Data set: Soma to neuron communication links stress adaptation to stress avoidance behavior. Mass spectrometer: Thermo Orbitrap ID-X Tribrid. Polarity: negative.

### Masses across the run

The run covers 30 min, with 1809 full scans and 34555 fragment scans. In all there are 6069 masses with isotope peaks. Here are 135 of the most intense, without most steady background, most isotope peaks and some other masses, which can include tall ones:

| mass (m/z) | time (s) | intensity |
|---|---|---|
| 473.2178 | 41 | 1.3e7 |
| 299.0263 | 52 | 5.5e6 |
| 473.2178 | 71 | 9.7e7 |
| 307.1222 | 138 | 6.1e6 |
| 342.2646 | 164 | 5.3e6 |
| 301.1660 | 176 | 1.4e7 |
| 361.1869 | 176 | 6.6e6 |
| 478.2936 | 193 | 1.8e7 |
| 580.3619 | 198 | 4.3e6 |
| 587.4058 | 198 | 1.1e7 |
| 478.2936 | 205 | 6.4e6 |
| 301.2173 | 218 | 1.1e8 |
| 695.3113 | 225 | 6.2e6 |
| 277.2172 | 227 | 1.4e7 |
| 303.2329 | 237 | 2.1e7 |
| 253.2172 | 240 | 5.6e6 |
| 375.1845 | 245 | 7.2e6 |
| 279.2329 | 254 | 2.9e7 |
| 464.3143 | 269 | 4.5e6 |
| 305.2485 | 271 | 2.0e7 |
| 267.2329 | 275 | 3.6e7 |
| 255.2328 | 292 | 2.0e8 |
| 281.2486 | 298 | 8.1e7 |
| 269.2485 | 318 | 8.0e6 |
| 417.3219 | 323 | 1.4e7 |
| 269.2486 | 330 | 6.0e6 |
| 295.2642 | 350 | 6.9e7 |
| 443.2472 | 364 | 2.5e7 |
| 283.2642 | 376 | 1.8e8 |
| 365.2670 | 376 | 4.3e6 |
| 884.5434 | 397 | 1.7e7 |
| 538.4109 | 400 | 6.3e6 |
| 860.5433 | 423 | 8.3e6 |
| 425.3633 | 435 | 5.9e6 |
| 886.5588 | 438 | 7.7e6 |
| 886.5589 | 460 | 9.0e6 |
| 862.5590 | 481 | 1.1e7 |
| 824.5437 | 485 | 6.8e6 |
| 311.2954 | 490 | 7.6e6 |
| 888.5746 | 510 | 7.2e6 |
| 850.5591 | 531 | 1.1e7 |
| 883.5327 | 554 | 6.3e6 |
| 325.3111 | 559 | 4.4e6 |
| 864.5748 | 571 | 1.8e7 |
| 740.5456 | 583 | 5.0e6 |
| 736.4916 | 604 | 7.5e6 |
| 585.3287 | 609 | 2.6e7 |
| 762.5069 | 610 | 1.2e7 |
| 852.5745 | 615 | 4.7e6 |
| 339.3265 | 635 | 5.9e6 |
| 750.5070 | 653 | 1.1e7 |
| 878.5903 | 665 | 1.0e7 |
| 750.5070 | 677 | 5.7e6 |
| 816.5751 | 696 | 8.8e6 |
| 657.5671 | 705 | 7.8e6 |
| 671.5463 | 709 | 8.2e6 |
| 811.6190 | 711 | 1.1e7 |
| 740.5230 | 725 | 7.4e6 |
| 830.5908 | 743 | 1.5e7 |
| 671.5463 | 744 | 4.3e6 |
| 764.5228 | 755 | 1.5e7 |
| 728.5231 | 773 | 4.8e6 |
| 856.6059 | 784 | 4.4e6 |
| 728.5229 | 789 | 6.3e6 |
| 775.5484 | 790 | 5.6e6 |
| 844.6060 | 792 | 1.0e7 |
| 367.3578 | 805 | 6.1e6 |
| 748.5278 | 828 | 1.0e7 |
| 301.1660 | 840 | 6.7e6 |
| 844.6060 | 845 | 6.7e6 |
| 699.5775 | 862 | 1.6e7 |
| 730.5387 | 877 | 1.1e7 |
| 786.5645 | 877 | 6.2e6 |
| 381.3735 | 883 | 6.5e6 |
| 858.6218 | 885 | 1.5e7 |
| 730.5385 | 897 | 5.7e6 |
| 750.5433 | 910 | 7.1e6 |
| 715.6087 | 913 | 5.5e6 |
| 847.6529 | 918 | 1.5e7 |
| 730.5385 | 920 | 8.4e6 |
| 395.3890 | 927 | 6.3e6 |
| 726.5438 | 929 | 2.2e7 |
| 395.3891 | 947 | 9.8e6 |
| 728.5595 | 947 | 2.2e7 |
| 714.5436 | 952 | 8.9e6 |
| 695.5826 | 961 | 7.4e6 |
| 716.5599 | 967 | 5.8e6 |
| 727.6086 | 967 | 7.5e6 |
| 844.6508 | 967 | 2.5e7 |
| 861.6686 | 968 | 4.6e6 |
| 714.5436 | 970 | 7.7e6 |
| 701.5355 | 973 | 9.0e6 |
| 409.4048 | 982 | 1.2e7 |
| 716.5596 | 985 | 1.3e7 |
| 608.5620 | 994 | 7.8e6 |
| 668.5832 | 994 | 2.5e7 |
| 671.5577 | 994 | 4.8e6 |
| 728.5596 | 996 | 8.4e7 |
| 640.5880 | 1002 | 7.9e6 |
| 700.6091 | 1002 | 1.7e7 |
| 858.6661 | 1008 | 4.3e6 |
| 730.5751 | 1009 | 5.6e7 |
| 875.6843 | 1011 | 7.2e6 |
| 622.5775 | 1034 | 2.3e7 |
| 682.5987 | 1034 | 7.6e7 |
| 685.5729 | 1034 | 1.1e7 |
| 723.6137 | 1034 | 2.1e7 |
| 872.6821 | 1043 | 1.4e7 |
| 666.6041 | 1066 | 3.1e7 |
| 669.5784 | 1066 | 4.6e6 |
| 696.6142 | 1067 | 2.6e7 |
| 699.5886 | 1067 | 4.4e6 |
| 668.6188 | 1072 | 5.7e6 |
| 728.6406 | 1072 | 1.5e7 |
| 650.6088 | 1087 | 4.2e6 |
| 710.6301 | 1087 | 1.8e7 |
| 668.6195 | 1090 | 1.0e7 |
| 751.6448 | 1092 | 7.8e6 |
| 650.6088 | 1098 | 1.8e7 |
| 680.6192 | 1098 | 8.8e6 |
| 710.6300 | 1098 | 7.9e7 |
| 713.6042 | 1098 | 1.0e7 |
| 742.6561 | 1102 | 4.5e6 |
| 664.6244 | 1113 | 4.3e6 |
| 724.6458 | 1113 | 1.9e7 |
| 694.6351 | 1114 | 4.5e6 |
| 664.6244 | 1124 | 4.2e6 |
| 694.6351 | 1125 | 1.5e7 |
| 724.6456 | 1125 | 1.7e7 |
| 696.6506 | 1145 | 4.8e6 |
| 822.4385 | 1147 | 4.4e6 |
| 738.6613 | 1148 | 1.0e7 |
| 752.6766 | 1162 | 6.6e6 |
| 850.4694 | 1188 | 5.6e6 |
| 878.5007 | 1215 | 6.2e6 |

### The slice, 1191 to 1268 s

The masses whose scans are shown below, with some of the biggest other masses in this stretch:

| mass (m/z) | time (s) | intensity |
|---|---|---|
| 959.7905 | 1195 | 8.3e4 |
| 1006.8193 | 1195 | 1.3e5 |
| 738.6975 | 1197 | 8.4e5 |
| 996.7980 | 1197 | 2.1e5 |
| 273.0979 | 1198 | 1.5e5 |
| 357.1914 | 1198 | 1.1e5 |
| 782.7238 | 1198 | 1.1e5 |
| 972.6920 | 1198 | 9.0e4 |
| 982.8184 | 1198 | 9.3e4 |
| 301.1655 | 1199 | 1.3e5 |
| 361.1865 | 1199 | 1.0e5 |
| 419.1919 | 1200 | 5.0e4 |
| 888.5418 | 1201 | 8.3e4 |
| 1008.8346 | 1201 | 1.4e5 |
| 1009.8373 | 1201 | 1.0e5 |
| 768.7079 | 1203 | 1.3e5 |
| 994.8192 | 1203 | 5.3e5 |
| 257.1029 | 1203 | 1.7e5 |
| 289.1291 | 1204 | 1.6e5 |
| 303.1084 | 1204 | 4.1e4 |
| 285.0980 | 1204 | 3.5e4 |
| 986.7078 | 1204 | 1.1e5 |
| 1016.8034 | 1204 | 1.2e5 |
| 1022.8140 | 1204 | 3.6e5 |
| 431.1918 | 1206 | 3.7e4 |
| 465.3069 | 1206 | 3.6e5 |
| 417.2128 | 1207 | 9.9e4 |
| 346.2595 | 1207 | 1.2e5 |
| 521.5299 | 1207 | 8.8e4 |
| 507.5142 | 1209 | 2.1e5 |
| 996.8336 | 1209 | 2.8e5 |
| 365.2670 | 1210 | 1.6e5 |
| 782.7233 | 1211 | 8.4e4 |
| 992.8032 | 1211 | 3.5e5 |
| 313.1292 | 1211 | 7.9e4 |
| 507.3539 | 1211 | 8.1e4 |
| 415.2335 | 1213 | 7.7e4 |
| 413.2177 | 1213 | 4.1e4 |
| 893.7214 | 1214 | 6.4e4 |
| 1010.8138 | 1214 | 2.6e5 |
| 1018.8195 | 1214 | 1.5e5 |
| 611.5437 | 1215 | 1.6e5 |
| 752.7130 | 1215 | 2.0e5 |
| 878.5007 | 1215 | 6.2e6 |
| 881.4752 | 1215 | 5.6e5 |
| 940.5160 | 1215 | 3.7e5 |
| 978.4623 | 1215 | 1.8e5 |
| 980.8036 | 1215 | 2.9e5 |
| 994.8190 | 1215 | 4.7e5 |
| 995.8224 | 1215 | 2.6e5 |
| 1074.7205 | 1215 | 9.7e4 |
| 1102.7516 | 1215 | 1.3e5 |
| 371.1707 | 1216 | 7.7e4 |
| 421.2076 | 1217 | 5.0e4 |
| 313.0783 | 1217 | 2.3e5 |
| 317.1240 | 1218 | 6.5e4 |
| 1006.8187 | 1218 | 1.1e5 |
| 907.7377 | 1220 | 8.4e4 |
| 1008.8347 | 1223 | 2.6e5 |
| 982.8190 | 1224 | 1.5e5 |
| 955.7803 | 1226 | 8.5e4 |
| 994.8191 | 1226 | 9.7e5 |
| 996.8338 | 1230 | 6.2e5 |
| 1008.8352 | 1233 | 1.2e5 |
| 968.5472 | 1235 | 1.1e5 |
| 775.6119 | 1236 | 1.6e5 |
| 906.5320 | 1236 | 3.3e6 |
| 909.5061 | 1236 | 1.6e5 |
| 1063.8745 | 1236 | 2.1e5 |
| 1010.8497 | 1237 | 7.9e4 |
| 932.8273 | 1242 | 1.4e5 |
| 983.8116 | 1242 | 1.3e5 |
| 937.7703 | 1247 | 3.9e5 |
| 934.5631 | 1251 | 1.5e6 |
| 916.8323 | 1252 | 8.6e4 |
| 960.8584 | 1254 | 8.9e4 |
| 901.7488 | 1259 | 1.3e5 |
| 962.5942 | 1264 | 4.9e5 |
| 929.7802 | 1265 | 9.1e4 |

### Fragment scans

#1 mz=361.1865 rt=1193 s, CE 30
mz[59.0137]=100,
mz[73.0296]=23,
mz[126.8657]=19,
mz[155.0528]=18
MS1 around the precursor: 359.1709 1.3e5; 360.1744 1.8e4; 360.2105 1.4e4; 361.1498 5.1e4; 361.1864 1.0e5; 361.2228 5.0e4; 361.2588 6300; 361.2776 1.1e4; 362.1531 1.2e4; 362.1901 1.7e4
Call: Ion formula C17H29O8-; adduct and structure open. Confidence 0.98.
Fragment ions:
73.0296 C3H5O2-
59.0137 C2H3O2-

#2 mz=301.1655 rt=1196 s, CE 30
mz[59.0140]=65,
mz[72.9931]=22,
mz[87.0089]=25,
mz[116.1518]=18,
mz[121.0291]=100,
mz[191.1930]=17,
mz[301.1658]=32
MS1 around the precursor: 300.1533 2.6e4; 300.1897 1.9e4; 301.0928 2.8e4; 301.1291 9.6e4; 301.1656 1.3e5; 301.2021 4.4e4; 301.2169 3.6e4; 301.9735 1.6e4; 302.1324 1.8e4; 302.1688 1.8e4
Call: Ion formula C15H25O6-; adduct and structure open. Confidence 0.96.
Fragment ions:
301.1658 C15H25O6- precursor
121.0291 C7H5O2-
87.0089 C3H3O3-
72.9931 C2HO3-
59.0140 C2H3O2-

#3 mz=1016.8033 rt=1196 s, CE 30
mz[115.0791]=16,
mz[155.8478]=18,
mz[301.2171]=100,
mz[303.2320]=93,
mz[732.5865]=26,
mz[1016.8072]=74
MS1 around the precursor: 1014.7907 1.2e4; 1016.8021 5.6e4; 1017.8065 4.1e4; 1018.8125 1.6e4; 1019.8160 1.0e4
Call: Likely formula C61H112NO8P ([M-H]-, ion C61H111NO8P-). Confidence 0.83.
Fragment ions:
1016.8072 C61H111NO8P- precursor
303.2320 C20H31O2-
301.2171 C20H29O2-
Possible structures for C61H112NO8P [M-H]- (probability):
CCC=CCC=CCC=CCC=CCC=CCCCC(=O)OC(COCCCCCCCCCCCCCCCCCC)COP(=O)(O)OCCNC(=O)CCCCCCCCCCCCCCCCC, p=0.16
CCC=CCC=CCC=CCC=CCC=CCCCC(=O)OC(COCCCCCCCCCCCCCCCCCCCC)COP(=O)(O)OCCNC(=O)CCCCCCCCCCCCCCC, p=0.06
CCC=CCC=CCC=CCC=CCC=CCCCC(=O)OC(COCCCCCCCCCCCCCCCCCCCCCC)COP(=O)(O)OCCNC(=O)CCCCCCCCCCCCC, p=0.05
none of these, p=0.73

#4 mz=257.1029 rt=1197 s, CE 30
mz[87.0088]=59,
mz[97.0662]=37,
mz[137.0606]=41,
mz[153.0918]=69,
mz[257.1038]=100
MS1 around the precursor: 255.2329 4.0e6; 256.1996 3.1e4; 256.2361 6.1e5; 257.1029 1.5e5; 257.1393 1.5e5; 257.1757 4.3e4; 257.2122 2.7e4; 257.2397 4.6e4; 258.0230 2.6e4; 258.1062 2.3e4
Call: Ion formula C12H17O6-; adduct and structure open. Confidence 0.98.
Fragment ions:
257.1038 C12H17O6- precursor
153.0918 C9H13O2-
137.0606 C8H9O2-
97.0662 C6H9O-
87.0088 C3H3O3-

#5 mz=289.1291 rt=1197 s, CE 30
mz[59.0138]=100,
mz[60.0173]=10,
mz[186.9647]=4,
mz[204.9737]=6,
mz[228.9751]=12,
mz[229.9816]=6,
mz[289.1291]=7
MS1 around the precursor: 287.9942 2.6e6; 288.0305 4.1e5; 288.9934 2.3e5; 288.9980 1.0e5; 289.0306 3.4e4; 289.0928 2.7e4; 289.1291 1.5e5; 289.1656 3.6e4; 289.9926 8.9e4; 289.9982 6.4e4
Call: Ion formula C13H21O7-; adduct and structure open. Another ion of the same compound would help confirm this. Confidence 0.94.
Fragment ions:
289.1291 C13H21O7- precursor
59.0138 C2H3O2-

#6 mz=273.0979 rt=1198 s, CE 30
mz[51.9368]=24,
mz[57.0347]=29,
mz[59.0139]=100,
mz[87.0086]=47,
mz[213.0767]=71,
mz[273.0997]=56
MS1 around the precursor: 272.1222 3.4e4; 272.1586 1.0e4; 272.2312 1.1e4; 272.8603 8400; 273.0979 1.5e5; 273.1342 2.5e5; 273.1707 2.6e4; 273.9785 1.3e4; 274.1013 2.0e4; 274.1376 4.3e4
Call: Ion formula C12H17O7-; adduct and structure open. Confidence 0.99.
Fragment ions:
273.0997 C12H17O7- precursor
213.0767 C10H13O5- loss of C2H4O2
87.0086 C3H3O3-
59.0139 C2H3O2-
57.0347 C3H5O-

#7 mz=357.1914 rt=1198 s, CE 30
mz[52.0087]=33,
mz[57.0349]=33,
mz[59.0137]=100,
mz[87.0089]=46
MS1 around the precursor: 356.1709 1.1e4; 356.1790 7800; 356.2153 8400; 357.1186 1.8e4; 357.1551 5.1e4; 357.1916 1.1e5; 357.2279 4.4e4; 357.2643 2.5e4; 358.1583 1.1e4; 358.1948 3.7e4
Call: Ion formula C18H29O7-; adduct and structure open. Confidence 0.97.
Fragment ions:
87.0089 C3H3O3-
59.0137 C2H3O2-
57.0349 C3H5O-

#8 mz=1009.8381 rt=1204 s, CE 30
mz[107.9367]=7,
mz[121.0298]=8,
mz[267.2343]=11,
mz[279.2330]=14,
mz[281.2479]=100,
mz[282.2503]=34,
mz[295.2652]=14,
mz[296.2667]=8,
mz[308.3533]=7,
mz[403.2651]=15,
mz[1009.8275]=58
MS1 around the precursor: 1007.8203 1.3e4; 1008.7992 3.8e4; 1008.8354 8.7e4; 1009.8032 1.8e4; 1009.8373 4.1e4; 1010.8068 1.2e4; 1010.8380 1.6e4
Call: Best ion formula, uncertain: C60H115NO8P-.

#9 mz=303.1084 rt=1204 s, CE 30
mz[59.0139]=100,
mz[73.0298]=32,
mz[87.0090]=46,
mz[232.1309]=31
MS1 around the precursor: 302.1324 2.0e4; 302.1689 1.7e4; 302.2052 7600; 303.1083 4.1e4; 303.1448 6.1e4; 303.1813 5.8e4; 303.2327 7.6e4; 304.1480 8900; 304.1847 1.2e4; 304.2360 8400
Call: Best ion formula, uncertain: C13H19O8-. This scan alone may not settle the call. Confidence 0.89. The spectrum may be mixed.
Fragment ions:
87.0090 C3H3O3-
73.0298 C3H5O2-
59.0139 C2H3O2-

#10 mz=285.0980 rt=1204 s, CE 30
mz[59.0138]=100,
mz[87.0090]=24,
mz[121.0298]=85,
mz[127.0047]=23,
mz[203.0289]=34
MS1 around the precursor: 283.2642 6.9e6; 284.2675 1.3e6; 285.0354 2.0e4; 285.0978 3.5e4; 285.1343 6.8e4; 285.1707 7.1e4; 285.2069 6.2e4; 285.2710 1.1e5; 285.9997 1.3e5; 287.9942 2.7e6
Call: Best ion formula, uncertain: C13H17O7-. Another ion of the same compound would help confirm this. Confidence 0.61. The spectrum may be mixed.
Fragment ions:
121.0298 C7H5O2-
87.0090 C3H3O3-
59.0138 C2H3O2-

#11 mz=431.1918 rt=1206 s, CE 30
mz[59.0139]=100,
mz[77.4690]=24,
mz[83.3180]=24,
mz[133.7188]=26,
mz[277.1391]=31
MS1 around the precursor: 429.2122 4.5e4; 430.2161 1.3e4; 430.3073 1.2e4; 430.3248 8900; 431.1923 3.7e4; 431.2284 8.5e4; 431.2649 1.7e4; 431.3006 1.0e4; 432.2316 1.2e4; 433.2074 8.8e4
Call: Best ion formula, uncertain: C20H31O10-. This scan alone may not settle the call. Much of the strong signal is not assigned to this ion. The spectrum may be mixed.

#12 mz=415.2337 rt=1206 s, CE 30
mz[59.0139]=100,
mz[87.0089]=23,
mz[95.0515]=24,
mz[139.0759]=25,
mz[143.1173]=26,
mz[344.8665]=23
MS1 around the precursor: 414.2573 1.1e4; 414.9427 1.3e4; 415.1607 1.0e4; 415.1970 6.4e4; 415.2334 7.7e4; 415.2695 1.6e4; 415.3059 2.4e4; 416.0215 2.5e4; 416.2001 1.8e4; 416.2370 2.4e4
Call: Best ion formula, uncertain: C21H35O8-. This scan alone may not settle the call. Confidence 0.88. The spectrum may be mixed.
Fragment ions:
139.0759 C8H11O2-
87.0089 C3H3O3-
59.0139 C2H3O2-

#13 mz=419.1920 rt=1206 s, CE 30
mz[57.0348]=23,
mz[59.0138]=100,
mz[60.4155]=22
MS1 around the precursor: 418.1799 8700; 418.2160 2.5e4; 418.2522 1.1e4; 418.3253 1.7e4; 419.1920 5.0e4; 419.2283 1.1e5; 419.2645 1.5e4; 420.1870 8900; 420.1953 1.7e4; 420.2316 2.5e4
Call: Best ion formula, uncertain: C19H31O10-. Confidence 0.66. The spectrum may be mixed.
Fragment ions:
59.0138 C2H3O2-
57.0348 C3H5O-

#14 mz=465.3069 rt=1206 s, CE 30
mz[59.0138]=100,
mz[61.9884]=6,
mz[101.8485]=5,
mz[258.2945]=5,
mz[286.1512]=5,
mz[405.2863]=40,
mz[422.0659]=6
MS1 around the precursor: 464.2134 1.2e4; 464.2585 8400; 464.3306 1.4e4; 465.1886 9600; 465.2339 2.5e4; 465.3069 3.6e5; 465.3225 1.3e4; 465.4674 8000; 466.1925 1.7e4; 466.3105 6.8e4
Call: Tentative formulas, best first: C24H41N4O5- 0.08. Losses from the precursor: C2H4O2 to 405.2863.

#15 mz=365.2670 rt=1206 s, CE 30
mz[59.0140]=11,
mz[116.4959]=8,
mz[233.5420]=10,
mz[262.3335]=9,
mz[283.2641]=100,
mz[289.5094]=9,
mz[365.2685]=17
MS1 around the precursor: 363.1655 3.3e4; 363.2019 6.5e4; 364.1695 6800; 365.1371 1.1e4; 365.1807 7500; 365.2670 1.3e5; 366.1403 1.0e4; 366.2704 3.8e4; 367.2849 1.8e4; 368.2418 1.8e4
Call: Best ion formula, uncertain: C20H38NaO4-. Another ion of the same compound would help confirm this. Confidence 0.84.
Fragment ions:
365.2685 C20H38NaO4- precursor
283.2641 C18H35O2- loss of C2H3NaO2
59.0140 C2H3O2-

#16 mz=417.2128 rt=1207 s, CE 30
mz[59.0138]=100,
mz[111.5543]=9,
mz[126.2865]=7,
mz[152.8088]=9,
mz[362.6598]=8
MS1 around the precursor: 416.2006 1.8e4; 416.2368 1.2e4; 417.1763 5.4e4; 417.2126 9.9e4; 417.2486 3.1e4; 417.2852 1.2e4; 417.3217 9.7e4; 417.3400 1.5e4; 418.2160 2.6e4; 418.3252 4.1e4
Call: Ion formula C20H33O9-; adduct and structure open. This scan alone may not settle the call. Confidence 0.95. The spectrum may be mixed.
Fragment ions:
59.0138 C2H3O2-

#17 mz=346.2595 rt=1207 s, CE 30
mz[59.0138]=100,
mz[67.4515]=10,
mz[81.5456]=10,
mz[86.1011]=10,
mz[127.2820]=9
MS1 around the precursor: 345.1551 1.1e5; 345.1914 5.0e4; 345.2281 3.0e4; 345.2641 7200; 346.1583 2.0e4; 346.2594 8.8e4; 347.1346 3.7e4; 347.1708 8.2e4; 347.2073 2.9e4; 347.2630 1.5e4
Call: Ion formula C18H36NO5-; adduct and structure open. This scan alone may not settle the call. Confidence 0.95.
Fragment ions:
59.0138 C2H3O2-

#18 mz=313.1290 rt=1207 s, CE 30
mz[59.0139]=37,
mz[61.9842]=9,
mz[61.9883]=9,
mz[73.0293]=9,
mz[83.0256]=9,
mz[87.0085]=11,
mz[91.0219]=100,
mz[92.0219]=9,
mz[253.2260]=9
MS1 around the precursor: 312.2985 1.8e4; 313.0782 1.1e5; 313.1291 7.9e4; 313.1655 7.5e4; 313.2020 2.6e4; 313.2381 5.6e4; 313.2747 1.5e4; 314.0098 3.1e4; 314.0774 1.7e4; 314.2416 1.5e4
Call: Ion formula C15H21O7-; adduct and structure open. Another ion of the same compound would help confirm this. Much of the strong signal is not assigned to this ion. The spectrum may be mixed.

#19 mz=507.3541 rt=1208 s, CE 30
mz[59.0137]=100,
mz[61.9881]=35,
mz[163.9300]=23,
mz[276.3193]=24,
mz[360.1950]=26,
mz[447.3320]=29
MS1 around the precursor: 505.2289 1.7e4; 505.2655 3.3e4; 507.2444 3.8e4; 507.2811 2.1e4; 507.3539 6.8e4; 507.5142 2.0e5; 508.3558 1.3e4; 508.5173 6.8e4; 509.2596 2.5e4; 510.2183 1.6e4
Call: Tentative formulas, best first: C27H47N4O5- 0.20. The spectrum may be mixed.

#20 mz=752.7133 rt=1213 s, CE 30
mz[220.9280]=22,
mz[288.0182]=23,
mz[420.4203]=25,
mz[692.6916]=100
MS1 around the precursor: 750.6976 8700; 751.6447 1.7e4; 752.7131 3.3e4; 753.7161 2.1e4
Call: Likely the lipid Cer 46:0;O2 (C46H93NO3, [M+HCOO]-). Confidence 0.72.
Fragment ions:
692.6916 C45H90NO3- loss of C2H4O2
420.4203 C28H54NO-

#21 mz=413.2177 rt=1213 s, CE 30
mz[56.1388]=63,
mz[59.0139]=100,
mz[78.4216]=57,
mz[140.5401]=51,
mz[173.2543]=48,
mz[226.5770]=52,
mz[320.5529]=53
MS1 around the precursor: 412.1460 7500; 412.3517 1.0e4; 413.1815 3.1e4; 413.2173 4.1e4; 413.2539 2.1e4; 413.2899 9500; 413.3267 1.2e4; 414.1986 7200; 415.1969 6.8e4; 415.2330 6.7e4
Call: Ion formula C21H33O8-; adduct and structure open. Another ion of the same compound would help confirm this. Much of the strong signal is not assigned to this ion. The spectrum may be mixed.

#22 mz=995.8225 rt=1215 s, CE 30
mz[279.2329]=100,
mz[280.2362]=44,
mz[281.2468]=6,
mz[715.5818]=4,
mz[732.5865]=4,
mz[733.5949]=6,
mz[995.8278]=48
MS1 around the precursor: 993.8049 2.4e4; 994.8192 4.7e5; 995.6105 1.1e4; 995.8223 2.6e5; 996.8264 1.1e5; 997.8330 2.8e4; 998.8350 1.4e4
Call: Tentatively CCCCCCC=CCCCCCCCCCC(=O)OC(COC=CCCCCCCCCCCCCCCCCCCCCCCCCCC)COP(=O)(O)OCCNC(=O)CCCCCCC or a related isomer (C59H114NO8P, [M-H]-). Confidence 0.52. Class: Glycerophospholipids. The selected precursor is its M+1 isotope peak.

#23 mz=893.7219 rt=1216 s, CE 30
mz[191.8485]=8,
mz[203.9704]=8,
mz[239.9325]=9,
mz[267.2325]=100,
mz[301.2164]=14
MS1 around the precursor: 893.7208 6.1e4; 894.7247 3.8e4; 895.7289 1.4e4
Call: Best ion formula, uncertain: C57H97O7-.
Fragment ions:
301.2164 C20H29O2-
267.2325 C17H31O2-

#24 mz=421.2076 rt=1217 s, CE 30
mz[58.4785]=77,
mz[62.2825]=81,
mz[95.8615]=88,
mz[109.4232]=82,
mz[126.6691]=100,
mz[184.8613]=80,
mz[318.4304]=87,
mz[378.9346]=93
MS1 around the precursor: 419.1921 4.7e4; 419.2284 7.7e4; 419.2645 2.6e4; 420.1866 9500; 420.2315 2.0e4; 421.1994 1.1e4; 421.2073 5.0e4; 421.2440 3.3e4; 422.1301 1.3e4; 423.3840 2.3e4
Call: Best ion formula, uncertain: C19H33O10-. Another ion of the same compound would help confirm this. Much of the strong signal is not assigned to this ion.

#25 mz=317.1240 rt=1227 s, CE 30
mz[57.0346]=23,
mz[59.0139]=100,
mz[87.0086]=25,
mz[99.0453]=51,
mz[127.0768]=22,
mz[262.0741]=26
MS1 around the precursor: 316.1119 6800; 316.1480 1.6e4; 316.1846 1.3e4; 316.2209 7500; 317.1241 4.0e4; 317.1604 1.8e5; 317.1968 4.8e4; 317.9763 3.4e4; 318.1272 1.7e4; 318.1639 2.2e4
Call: Unknown. The spectrum may be mixed.

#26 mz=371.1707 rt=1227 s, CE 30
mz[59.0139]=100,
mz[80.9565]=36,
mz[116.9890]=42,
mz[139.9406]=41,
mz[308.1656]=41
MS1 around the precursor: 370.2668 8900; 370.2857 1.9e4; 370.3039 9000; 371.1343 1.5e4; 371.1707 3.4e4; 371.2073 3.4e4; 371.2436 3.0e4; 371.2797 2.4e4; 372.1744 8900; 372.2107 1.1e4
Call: Ion formula C18H27O8-; adduct and structure open. This scan alone may not settle the call. The spectrum may be mixed.

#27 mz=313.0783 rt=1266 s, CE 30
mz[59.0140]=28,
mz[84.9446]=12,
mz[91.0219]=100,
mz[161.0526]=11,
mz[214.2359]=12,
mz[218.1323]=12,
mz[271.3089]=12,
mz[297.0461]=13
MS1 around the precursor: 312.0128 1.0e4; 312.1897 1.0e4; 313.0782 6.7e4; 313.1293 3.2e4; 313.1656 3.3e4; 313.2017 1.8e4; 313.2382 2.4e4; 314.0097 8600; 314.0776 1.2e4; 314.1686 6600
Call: Tentative formulas, best first: C11H21O6S2- 0.19. The spectrum may be mixed.

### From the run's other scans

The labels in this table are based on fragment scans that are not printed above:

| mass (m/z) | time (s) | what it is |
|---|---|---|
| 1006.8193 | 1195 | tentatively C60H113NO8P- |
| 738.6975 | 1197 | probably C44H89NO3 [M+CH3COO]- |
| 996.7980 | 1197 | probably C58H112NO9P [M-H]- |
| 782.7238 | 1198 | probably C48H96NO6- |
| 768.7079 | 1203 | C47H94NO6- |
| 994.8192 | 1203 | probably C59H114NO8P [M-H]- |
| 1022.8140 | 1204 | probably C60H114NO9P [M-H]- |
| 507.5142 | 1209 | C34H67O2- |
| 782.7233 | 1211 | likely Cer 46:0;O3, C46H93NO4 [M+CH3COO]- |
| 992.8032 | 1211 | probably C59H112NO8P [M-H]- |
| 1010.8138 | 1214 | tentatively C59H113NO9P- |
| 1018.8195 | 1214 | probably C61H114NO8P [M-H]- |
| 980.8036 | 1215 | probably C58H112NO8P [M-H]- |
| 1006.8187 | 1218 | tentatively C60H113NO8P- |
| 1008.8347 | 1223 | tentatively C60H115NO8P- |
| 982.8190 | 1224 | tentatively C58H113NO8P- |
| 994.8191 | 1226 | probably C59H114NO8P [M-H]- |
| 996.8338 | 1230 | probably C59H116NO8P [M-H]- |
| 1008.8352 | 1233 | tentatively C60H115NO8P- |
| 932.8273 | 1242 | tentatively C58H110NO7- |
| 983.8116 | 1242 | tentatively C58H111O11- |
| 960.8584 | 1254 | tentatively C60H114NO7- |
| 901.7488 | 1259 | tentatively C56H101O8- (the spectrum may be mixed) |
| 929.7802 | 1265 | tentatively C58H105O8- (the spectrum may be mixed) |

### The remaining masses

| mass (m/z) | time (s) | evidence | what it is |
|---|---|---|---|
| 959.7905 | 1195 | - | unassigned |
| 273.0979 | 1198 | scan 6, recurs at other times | C12H17O7- (perhaps background, or a peak's tail) |
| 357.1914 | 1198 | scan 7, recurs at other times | C18H29O7- (perhaps background, or a peak's tail) |
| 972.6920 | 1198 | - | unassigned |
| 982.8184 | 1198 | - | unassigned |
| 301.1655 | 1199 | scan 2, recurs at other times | C15H25O6- (perhaps background, or a peak's tail) |
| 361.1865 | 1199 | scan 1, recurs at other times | C17H29O8- (perhaps background, or a peak's tail) |
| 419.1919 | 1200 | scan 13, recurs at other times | tentatively C19H31O10- (the spectrum may be mixed) (perhaps background, or a peak's tail) |
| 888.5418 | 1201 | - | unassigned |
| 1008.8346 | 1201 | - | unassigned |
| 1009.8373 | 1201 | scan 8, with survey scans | probably an isotope peak of 1008.8346 |
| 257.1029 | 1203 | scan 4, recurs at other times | C12H17O6- (perhaps background, or a peak's tail) |
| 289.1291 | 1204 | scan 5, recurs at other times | probably C13H21O7- (perhaps background, or a peak's tail) |
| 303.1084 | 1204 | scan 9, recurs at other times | tentatively C13H19O8- (the spectrum may be mixed) (perhaps background, or a peak's tail) |
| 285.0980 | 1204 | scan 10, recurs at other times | tentatively C13H17O7- (the spectrum may be mixed) (perhaps background, or a peak's tail) |
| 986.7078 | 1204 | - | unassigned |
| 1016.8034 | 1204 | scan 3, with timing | probably C61H112NO8P [M-H]-, though it may just be [M+Na-2H]- of the molecule that gives 994.8192 (C59H114NO8P) |
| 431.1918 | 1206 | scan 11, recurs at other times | tentatively C20H31O10- (the spectrum may be mixed) (perhaps background, or a peak's tail) |
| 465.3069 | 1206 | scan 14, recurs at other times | unassigned (perhaps background, or a peak's tail) |
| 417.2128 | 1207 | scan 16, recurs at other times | probably C20H33O9- (the spectrum may be mixed) (perhaps background, or a peak's tail) |
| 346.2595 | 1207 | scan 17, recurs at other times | probably C18H36NO5- (perhaps background, or a peak's tail) |
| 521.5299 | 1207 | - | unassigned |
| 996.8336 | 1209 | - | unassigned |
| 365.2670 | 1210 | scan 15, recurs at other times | tentatively C20H38NaO4- (perhaps background, or a peak's tail) |
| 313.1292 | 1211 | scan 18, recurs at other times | probably C15H21O7- (the spectrum may be mixed) (perhaps background, or a peak's tail) |
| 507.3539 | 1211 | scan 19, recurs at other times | unassigned (perhaps background, or a peak's tail) |
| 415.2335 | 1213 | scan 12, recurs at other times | tentatively C21H35O8- (the spectrum may be mixed) (perhaps background, or a peak's tail) |
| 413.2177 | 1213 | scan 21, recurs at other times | probably C21H33O8- (the spectrum may be mixed) (perhaps background, or a peak's tail) |
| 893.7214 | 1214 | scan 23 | tentatively C57H97O7- |
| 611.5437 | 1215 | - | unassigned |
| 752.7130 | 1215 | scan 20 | likely Cer 46:0;O2, C46H93NO3 [M+HCOO]- |
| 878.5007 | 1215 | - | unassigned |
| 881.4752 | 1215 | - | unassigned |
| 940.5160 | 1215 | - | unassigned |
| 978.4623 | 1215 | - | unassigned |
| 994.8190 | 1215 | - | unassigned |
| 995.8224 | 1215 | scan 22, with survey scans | probably an isotope peak of 994.8190 |
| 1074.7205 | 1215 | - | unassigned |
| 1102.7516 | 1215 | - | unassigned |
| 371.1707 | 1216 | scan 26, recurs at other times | probably C18H27O8- (the spectrum may be mixed) (perhaps background, or a peak's tail) |
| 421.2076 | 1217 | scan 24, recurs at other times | tentatively C19H33O10- (the spectrum may be mixed) (perhaps background, or a peak's tail) |
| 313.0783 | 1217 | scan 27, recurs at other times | unassigned (perhaps background, or a peak's tail) |
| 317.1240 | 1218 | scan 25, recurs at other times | unassigned (perhaps background, or a peak's tail) |
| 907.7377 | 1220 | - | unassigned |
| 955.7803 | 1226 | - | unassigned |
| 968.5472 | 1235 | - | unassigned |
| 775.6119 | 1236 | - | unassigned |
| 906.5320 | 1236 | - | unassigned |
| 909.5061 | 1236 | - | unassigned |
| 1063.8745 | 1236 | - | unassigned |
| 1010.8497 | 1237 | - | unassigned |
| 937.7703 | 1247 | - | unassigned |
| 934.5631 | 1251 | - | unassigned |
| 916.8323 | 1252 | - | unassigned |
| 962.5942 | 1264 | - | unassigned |